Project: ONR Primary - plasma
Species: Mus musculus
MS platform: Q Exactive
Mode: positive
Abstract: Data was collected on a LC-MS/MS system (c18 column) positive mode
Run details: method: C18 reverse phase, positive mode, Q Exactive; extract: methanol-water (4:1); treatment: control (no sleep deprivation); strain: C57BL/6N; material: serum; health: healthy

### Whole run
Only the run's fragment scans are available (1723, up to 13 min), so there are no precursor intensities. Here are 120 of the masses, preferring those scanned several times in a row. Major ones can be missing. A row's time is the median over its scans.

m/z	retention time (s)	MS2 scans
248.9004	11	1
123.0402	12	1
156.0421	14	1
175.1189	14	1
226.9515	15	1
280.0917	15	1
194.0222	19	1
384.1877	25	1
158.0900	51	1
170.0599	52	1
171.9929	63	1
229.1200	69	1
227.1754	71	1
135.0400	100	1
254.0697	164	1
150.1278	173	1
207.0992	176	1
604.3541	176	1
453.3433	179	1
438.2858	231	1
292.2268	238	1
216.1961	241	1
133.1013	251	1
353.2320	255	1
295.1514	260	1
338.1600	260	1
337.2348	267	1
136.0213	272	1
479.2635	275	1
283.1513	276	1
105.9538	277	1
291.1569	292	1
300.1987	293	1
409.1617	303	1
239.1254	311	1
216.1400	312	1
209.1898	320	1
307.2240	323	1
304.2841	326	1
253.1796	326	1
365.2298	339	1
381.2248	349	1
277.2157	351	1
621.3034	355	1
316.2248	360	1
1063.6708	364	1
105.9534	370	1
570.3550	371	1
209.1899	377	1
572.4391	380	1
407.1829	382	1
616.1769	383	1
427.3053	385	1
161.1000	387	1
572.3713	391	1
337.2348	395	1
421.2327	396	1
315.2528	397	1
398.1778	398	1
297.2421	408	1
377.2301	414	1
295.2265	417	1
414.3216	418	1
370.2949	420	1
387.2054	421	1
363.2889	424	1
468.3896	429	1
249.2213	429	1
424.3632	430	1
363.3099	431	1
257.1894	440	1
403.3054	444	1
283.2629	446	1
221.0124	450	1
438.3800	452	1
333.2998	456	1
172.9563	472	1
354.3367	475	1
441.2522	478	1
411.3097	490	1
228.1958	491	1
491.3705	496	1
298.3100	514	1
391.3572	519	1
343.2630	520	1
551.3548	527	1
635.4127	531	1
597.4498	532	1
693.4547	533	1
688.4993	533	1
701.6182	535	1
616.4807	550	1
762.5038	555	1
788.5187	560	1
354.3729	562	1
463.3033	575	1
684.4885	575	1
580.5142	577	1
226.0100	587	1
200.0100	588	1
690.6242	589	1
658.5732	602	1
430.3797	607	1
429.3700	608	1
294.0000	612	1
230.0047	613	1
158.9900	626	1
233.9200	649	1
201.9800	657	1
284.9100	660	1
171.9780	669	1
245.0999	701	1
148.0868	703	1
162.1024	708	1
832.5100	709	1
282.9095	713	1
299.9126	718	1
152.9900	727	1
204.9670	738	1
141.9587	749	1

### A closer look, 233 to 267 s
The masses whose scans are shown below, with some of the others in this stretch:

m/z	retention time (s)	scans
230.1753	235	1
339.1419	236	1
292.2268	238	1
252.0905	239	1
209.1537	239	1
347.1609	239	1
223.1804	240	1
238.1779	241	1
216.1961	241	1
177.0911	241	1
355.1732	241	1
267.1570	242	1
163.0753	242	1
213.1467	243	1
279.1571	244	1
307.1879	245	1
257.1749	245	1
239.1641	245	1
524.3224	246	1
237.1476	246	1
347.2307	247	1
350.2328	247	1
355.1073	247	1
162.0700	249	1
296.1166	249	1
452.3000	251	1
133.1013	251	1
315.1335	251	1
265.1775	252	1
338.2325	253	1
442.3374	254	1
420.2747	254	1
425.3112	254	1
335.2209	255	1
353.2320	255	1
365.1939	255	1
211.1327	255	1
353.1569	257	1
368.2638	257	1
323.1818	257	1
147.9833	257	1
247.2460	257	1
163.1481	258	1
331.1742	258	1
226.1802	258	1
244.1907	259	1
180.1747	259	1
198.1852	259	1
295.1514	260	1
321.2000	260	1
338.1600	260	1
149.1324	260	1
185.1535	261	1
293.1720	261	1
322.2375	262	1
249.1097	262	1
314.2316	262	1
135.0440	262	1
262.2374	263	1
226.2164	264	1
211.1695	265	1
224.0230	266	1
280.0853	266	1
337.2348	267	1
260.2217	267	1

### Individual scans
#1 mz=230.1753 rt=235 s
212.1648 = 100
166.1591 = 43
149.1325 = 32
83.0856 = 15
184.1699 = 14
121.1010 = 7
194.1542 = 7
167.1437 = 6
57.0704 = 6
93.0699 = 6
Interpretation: Ion C12H24NO3+, likely [M+H]+ of C12H23NO3; structure open. Estimated probability 0.97. Likely class: Fatty Acyls.
Assigned peaks: 212.1648 C12H22NO2+; 194.1542 C12H20NO+; 184.1699 C11H22NO+; 167.1437 C11H19O+; 166.1591 C11H20N+; 149.1325 C11H17+; 121.1010 C9H13+; 93.0699 C7H9+; 83.0856 C6H11+; 57.0704 C4H9+
Possible structures for C12H23NO3 [M+H]+ (probability): 12-amino-12-oxododecanoic acid, NC(=O)CCCCCCCCCCC(=O)O (in silico), p=0.21; not listed, p=0.79

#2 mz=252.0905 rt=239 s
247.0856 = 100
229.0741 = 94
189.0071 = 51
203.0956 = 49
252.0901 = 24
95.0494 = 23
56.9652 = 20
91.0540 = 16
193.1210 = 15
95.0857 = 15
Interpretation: Fragments with one fitting formula: 95.0857 C7H11+, 95.0494 C6H7O+, 91.0540 C7H7+.

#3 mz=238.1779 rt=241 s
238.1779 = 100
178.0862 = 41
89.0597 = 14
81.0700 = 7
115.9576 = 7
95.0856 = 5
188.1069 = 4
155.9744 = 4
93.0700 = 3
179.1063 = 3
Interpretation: Composition C12H25NNaO2+; not identified further. Another ion of the same compound would help confirm this.

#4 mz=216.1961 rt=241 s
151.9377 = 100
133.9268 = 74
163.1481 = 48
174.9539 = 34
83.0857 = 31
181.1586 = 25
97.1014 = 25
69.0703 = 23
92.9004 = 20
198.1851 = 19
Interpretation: Composition C12H26NO2+; not identified further. Estimated probability 1.00.
Assigned peaks: 198.1851 C12H24NO+; 181.1586 C12H21O+; 163.1481 C12H19+; 97.1014 C7H13+; 83.0857 C6H11+; 69.0703 C5H9+

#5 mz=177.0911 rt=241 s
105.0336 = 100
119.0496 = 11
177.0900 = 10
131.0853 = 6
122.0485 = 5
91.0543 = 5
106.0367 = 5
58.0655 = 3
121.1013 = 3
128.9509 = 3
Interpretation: Composition C11H13O2+; not identified further. Estimated probability 1.00.
Assigned peaks: 177.0900 C11H13O2+ (precursor); 131.0853 C10H11+; 119.0496 C8H7O+; 105.0336 C7H5O+; 91.0543 C7H7+

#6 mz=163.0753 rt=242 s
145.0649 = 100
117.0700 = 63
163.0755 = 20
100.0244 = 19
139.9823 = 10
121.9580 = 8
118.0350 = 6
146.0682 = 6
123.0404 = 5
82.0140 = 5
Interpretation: Ion C10H11O2+, likely [M+H]+ of C10H10O2; structure open. Estimated probability 0.98.
Assigned peaks: 163.0755 C10H11O2+ (precursor); 145.0649 C10H9O+; 117.0700 C9H9+

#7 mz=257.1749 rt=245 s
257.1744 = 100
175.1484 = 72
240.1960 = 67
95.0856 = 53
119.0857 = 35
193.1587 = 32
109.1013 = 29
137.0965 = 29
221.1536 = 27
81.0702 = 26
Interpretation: A weak lead: FA 14:2;O2, C14H24O4, [M+H]+. Estimated probability 0.67.
Assigned peaks: 257.1744 C14H25O4+ (precursor); 221.1536 C14H21O2+; 193.1587 C13H21O+; 175.1484 C13H19+; 137.0965 C9H13O+; 119.0857 C9H11+; 109.1013 C8H13+; 95.0856 C7H11+; 81.0702 C6H9+

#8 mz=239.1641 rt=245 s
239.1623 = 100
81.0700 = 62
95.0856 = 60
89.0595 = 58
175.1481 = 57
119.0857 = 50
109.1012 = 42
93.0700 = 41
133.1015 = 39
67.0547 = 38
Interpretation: Appears at about the same time as scan 7, and together they fit one molecule, C14H24O4, as [M+H]+ there and [M+H-H2O]+ here. That would make the ion C14H23O3+.
Assigned peaks: 239.1623 C14H23O3+ (precursor); 175.1481 C13H19+; 133.1015 C10H13+; 119.0857 C9H11+; 109.1012 C8H13+; 95.0856 C7H11+; 93.0700 C7H9+; 81.0700 C6H9+; 67.0547 C5H7+

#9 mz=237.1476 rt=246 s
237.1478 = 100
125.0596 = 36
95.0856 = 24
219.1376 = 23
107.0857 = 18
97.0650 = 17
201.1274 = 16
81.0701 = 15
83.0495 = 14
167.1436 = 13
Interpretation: Ion formula probably C14H21O3+. Estimated probability 0.89.
Assigned peaks: 237.1478 C14H21O3+ (precursor); 219.1376 C14H19O2+; 201.1274 C14H17O+; 167.1436 C11H19O+; 125.0596 C7H9O2+; 107.0857 C8H11+; 97.0650 C6H9O+; 95.0856 C7H11+; 83.0495 C5H7O+; 81.0701 C6H9+

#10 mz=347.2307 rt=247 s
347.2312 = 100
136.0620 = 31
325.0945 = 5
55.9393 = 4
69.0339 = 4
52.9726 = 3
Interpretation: Fragments with one fitting formula: 136.0620 C5H6N5+, 69.0339 C4H5O+.

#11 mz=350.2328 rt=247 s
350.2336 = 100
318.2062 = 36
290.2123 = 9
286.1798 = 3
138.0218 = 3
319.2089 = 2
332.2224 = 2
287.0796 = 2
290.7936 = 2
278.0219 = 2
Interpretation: Ion C20H32NO4+, likely [M+H]+ of C20H31NO4; structure open. Estimated probability 0.83.
Assigned peaks: 350.2336 C20H32NO4+ (precursor); 332.2224 C20H30NO3+; 318.2062 C19H28NO3+; 290.2123 C18H28NO2+; 286.1798 C18H24NO2+

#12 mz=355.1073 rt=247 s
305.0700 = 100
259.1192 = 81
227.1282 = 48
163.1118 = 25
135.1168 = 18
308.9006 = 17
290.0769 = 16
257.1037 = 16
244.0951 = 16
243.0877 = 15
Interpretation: Ion C14H19N4O5S+, likely [M+H]+ of C14H18N4O5S; structure open. A better scan would help confirm this. Estimated probability 0.88.
Assigned peaks: 305.0700 C13H13N4O3S+; 290.0769 C13H12N3O5+; 259.1192 C13H15N4O2+; 257.1037 C13H13N4O2+; 244.0951 C12H12N4O2+•; 243.0877 C12H11N4O2+; 227.1282 C12H19O4+; 163.1118 C11H15O+; 135.1168 C10H15+

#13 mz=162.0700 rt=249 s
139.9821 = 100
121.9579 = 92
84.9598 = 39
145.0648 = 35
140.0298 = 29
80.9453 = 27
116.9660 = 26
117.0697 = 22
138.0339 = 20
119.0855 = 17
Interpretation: No confident match or formula.

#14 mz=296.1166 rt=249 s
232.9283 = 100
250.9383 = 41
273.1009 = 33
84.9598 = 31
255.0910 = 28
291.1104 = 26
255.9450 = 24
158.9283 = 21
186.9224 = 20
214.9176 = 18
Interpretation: No annotation.

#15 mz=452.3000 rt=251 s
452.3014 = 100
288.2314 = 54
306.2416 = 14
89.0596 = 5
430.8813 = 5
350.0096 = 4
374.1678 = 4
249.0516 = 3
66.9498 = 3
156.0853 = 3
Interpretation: Ion formula probably C25H42NO6+. A better scan would help confirm this. Estimated probability 0.86.
Assigned peaks: 452.3014 C25H42NO6+ (precursor); 288.2314 C19H30NO+

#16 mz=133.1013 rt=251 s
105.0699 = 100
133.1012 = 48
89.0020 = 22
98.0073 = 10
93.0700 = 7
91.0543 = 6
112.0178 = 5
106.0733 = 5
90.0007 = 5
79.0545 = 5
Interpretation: Composition C10H13+; not identified further. Estimated probability 1.00.
Assigned peaks: 133.1012 C10H13+ (precursor); 105.0699 C8H9+; 93.0700 C7H9+; 91.0543 C7H7+; 79.0545 C6H7+

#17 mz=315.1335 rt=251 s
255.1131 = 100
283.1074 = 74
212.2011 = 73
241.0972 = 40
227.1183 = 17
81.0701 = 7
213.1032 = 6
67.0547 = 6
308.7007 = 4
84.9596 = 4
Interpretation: Ion C17H19N2O4+, likely [M+H]+ of C17H18N2O4; structure open. Estimated probability 0.79.
Assigned peaks: 283.1074 C16H15N2O3+; 255.1131 C15H15N2O2+; 241.0972 C14H13N2O2+; 227.1183 C14H15N2O+; 213.1032 C13H13N2O+; 81.0701 C6H9+; 67.0547 C5H7+

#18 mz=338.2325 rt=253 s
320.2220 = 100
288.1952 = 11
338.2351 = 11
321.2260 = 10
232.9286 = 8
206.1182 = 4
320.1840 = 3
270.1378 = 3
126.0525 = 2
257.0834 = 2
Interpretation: Ion C19H32NO4+, likely [M+H]+ of C19H31NO4; structure open. Estimated probability 0.98.
Assigned peaks: 338.2351 C19H32NO4+ (precursor); 320.2220 C19H30NO3+; 288.1952 C18H26NO2+; 206.1182 C12H16NO2+
Possible structures for C19H31NO4 [M+H]+ (probability): CCCCCC(O)C=Cc1ocnc1CCCCCCC(=O)OC, p=0.48; COC1CCC2CC3N(C)CCC4(C(C)C(=O)CCC34O)C2C1O, p=0.03; not listed, p=0.49

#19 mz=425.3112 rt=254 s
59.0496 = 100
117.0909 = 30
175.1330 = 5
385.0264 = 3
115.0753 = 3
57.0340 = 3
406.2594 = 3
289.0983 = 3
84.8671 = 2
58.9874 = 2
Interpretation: C21H44O8, seen as [M+H]+. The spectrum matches PPG (7), CC(O)COC(C)COC(C)COC(C)COC(C)COC(C)COC(C)CO (MSI level 2). Belongs to Organic oxygen compounds / Organooxygen compounds.
Assigned peaks: 175.1330 C9H19O3+; 117.0909 C6H13O2+; 115.0753 C6H11O2+; 59.0496 C3H7O+; 57.0340 C3H5O+

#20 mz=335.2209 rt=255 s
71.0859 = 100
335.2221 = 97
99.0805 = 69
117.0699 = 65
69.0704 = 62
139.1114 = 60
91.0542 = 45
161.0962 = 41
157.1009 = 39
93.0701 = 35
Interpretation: Composition C20H31O4+; not identified further. Estimated probability 1.00.
Assigned peaks: 335.2221 C20H31O4+ (precursor); 161.0962 C11H13O+; 157.1009 C12H13+; 139.1114 C9H15O+; 117.0699 C9H9+; 99.0805 C6H11O+; 93.0701 C7H9+; 91.0542 C7H7+; 71.0859 C5H11+; 69.0704 C5H9+

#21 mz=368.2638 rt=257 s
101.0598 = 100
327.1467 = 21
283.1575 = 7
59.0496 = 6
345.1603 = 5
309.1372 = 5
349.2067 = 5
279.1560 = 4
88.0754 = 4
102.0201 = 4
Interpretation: Ion C17H38NO7+, likely [M+NH4]+ of C17H34O7; structure open. Estimated probability 0.98. Likely class: Organooxygen compounds.
Assigned peaks: 101.0598 C5H9O2+; 59.0496 C3H7O+
Possible structures for C17H34O7 [M+NH4]+ (probability): CC(=O)OCC(C)OCC(C)OCC(C)OCC(C)OCC(C)O (in silico), p=0.07; CC(=O)OC(C)COC(C)COC(C)COC(C)COC(C)CO (in silico), p=0.05; not listed, p=0.88

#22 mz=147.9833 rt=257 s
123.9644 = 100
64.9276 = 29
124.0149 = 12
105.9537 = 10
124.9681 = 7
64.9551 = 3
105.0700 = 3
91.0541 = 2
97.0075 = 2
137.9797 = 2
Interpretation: Reads as inorganic or metal-containing ion. Estimated probability 0.80.

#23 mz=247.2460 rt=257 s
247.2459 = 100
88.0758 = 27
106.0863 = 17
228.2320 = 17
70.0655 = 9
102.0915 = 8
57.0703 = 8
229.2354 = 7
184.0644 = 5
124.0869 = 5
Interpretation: Ion formula probably C14H32NO2+. What was isolated is the M+1 isotope of that ion. Estimated probability 0.63.

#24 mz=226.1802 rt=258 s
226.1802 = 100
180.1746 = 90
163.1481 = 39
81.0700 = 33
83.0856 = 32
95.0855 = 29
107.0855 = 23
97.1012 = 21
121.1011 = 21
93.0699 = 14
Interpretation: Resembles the [M+H-H2O]+ spectrum of FA 13:1;O2 (m/z 227.1642); the precursor differs by +HN -O. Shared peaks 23, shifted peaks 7. Ion formula C13H24NO2+. Likely change: O replaced by NH (such as acid to amide). The link is tentative.
Assigned peaks: 226.1802 C13H24NO2+ (precursor); 180.1746 C12H22N+; 163.1481 C12H19+; 121.1011 C9H13+; 107.0855 C8H11+; 97.1012 C7H13+; 95.0855 C7H11+; 93.0699 C7H9+; 83.0856 C6H11+; 81.0700 C6H9+

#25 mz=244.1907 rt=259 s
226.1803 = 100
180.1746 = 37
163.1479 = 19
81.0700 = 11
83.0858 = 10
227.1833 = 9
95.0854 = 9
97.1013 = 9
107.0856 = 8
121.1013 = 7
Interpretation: Ion C13H26NO3+, likely [M+H]+ of C13H25NO3; structure open. Estimated probability 0.98. Likely class: Fatty Acyls.
Assigned peaks: 226.1803 C13H24NO2+; 180.1746 C12H22N+; 163.1479 C12H19+; 121.1013 C9H13+; 107.0856 C8H11+; 97.1013 C7H13+; 95.0854 C7H11+; 83.0858 C6H11+; 81.0700 C6H9+
Possible structures for C13H25NO3 [M+H]+ (probability): 13-amino-13-oxotridecanoic acid, NC(=O)CCCCCCCCCCCC(=O)O (in silico), p=0.21; not listed, p=0.79

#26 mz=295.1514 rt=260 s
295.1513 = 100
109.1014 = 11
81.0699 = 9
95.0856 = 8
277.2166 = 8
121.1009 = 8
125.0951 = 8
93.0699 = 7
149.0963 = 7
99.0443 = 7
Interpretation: Composition C14H24NaO5+; not identified further. Another ion of the same compound would help confirm this. Estimated probability 0.96.
Assigned peaks: 295.1513 C14H24NaO5+ (precursor); 149.0963 C10H13O+; 121.1009 C9H13+; 109.1014 C8H13+; 99.0443 C5H7O2+; 95.0856 C7H11+; 93.0699 C7H9+; 81.0699 C6H9+

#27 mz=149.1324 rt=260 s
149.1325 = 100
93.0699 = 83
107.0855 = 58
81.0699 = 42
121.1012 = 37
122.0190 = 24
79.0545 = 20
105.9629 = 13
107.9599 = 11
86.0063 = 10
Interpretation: Composition C11H17+; not identified further. Estimated probability 1.00.
Assigned peaks: 149.1325 C11H17+ (precursor); 121.1012 C9H13+; 107.0855 C8H11+; 93.0699 C7H9+; 81.0699 C6H9+; 79.0545 C6H7+

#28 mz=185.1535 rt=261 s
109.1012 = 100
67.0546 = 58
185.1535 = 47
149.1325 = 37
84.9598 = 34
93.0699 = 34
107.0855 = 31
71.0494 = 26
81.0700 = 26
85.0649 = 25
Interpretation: Composition C11H21O2+; not identified further. Estimated probability 1.00.
Assigned peaks: 185.1535 C11H21O2+ (precursor); 149.1325 C11H17+; 109.1012 C8H13+; 107.0855 C8H11+; 93.0699 C7H9+; 85.0649 C5H9O+; 81.0700 C6H9+; 71.0494 C4H7O+; 67.0546 C5H7+
Possible structures (probability): undecane-2,10-dione, CC(=O)CCCCCCCC(C)=O as [M+H]+, p=0.11; 4,6-dihydroxy-9-methyldecan-2-one, CC(=O)CC(O)CC(O)CCC(C)C as [M+H-H2O]+, p=0.04; not listed, p=0.85

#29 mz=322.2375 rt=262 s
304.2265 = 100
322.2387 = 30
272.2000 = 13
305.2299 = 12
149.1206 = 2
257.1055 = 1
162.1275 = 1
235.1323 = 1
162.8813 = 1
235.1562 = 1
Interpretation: Ion C19H32NO3+, likely [M+H]+ of C19H31NO3; structure open. Estimated probability 0.99.
Assigned peaks: 322.2387 C19H32NO3+ (precursor); 304.2265 C19H30NO2+; 272.2000 C18H26NO+

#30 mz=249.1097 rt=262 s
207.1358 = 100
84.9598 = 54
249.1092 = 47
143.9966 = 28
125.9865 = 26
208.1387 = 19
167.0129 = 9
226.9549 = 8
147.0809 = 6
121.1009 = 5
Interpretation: Fragments with one fitting formula: 121.1009 C9H13+.

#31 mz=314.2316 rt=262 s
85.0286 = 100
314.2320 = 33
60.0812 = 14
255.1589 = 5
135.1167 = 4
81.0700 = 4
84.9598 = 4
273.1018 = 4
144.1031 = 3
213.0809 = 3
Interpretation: CAR 10:1, C17H31NO4, [M+H]+; acylcarnitine by its class-specific fragments. The chain is known only by its carbons and double bonds.
Assigned peaks: 314.2320 C17H32NO4+ (precursor); 255.1589 C14H23O4+; 135.1167 C10H15+; 85.0286 C4H5O2+; 60.0812 C3H10N+

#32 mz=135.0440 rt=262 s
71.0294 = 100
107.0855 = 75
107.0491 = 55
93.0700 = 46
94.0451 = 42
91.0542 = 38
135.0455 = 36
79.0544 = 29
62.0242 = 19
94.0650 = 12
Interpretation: Ion formula probably C8H7O2+.

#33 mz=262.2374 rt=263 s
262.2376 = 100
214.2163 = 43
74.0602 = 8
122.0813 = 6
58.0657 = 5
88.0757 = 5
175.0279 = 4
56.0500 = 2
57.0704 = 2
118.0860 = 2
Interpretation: [M+H]+ of C14H31NO3; a weak lead is N,N-bis(2-hydroxyethyl)decan-1-amine oxide, CCCCCCCCCC[N+]([O-])(CCO)CCO or something close to it. Estimated probability 0.63.
Assigned peaks: 262.2376 C14H32NO3+ (precursor); 214.2163 C13H28NO+; 122.0813 C4H12NO3+; 118.0860 C5H12NO2+; 88.0757 C4H10NO+; 74.0602 C3H8NO+; 58.0657 C3H8N+; 57.0704 C4H9+; 56.0500 C3H6N+

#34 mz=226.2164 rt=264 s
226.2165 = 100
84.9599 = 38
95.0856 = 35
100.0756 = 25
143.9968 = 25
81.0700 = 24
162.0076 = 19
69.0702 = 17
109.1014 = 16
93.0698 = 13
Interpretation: Composition C14H28NO+; not identified further. Another ion of the same compound would help confirm this. Estimated probability 0.98.
Assigned peaks: 226.2165 C14H28NO+ (precursor); 109.1014 C8H13+; 100.0756 C5H10NO+; 95.0856 C7H11+; 93.0698 C7H9+; 81.0700 C6H9+; 69.0702 C5H9+

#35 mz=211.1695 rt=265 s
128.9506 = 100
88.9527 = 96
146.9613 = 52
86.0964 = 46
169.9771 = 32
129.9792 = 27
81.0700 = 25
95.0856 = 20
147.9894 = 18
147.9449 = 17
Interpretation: Fragments with one fitting formula: 95.0856 C7H11+, 81.0700 C6H9+.

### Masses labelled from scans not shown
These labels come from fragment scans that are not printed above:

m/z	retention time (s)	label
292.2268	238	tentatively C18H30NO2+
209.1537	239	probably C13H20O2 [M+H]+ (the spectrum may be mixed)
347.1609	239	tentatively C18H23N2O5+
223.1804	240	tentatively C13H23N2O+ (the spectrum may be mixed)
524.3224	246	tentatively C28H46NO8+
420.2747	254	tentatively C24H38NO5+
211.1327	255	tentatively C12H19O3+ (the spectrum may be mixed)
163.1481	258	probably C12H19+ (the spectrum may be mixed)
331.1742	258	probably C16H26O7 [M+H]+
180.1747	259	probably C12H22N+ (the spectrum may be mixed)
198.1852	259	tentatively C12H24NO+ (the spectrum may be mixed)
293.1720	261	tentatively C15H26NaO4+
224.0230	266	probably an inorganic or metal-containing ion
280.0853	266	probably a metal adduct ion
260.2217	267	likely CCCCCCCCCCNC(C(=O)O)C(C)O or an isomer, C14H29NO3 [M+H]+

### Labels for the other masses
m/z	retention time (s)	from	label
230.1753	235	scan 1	probably C12H23NO3 [M+H]+
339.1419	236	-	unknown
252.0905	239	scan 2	unknown
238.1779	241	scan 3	probably C12H25NNaO2+
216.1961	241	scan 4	C12H26NO2+
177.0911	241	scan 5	C11H13O2+
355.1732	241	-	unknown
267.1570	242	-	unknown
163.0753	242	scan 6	probably C10H10O2 [M+H]+
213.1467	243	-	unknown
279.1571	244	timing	probably [M+Na]+ of the molecule that gives 257.1749 (tentatively FA 14:2;O2)
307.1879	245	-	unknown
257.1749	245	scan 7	tentatively FA 14:2;O2, C14H24O4 [M+H]+
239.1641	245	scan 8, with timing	probably [M+H-H2O]+ of the molecule that gives 257.1749 (tentatively FA 14:2;O2)
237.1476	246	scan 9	tentatively C14H21O3+
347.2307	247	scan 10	unknown
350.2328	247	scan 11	probably C20H31NO4 [M+H]+
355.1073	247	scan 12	probably C14H18N4O5S [M+H]+
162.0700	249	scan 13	unknown
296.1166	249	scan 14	unknown
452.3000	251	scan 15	tentatively C25H42NO6+
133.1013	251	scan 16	C10H13+
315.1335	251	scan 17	probably C17H18N2O4 [M+H]+
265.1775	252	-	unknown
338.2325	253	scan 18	probably C19H31NO4 [M+H]+
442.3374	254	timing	probably [M+NH4]+ of the molecule that gives 425.3112 (putatively PPG (7)), usually a lab contaminant
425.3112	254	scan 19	putatively PPG (7), C21H44O8 [M+H]+, usually a lab contaminant
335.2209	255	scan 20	C20H31O4+
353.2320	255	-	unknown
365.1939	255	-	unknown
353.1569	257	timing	probably [M+Na]+ of the molecule that gives 331.1742 (C16H26O7)
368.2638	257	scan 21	probably C17H34O7 [M+NH4]+
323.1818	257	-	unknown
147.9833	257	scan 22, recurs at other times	probably an inorganic or metal-containing ion (perhaps background, or a peak's tail)
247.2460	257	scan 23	perhaps an isotope peak of C14H32NO2+
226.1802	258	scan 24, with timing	probably [M+H-H2O]+ of the molecule that gives 244.1907 (C13H25NO3)
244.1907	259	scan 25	probably C13H25NO3 [M+H]+
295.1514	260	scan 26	probably C14H24NaO5+
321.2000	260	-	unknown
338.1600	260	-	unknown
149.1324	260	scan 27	C11H17+
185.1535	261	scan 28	C11H21O2+
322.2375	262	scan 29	probably C19H31NO3 [M+H]+
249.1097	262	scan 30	unknown
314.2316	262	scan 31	CAR 10:1, C17H31NO4 [M+H]+
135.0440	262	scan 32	tentatively C8H7O2+
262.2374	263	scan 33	tentatively N,N-bis(2-hydroxyethyl)decan-1-amine oxide or an isomer, C14H31NO3 [M+H]+, usually a lab contaminant
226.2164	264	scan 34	probably C14H28NO+
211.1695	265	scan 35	unknown
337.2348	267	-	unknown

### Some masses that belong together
- At 245 s, 3 masses probably come from one molecule, tentatively FA 14:2;O2 (C14H24O4): 257.1749 [M+H]+, 279.1571 [M+Na]+ and 239.1641 [M+H-H2O]+.
- At 254 s, 2 masses probably come from one molecule, putatively PPG (7) (C21H44O8), usually a lab contaminant: 425.3112 [M+H]+ and 442.3374 [M+NH4]+.
- At 258 s, 2 masses probably come from one molecule, C16H26O7: 331.1742 [M+H]+ and 353.1569 [M+Na]+.
- At 259 s, 2 masses probably come from one molecule, C13H25NO3: 244.1907 [M+H]+ and 226.1802 [M+H-H2O]+.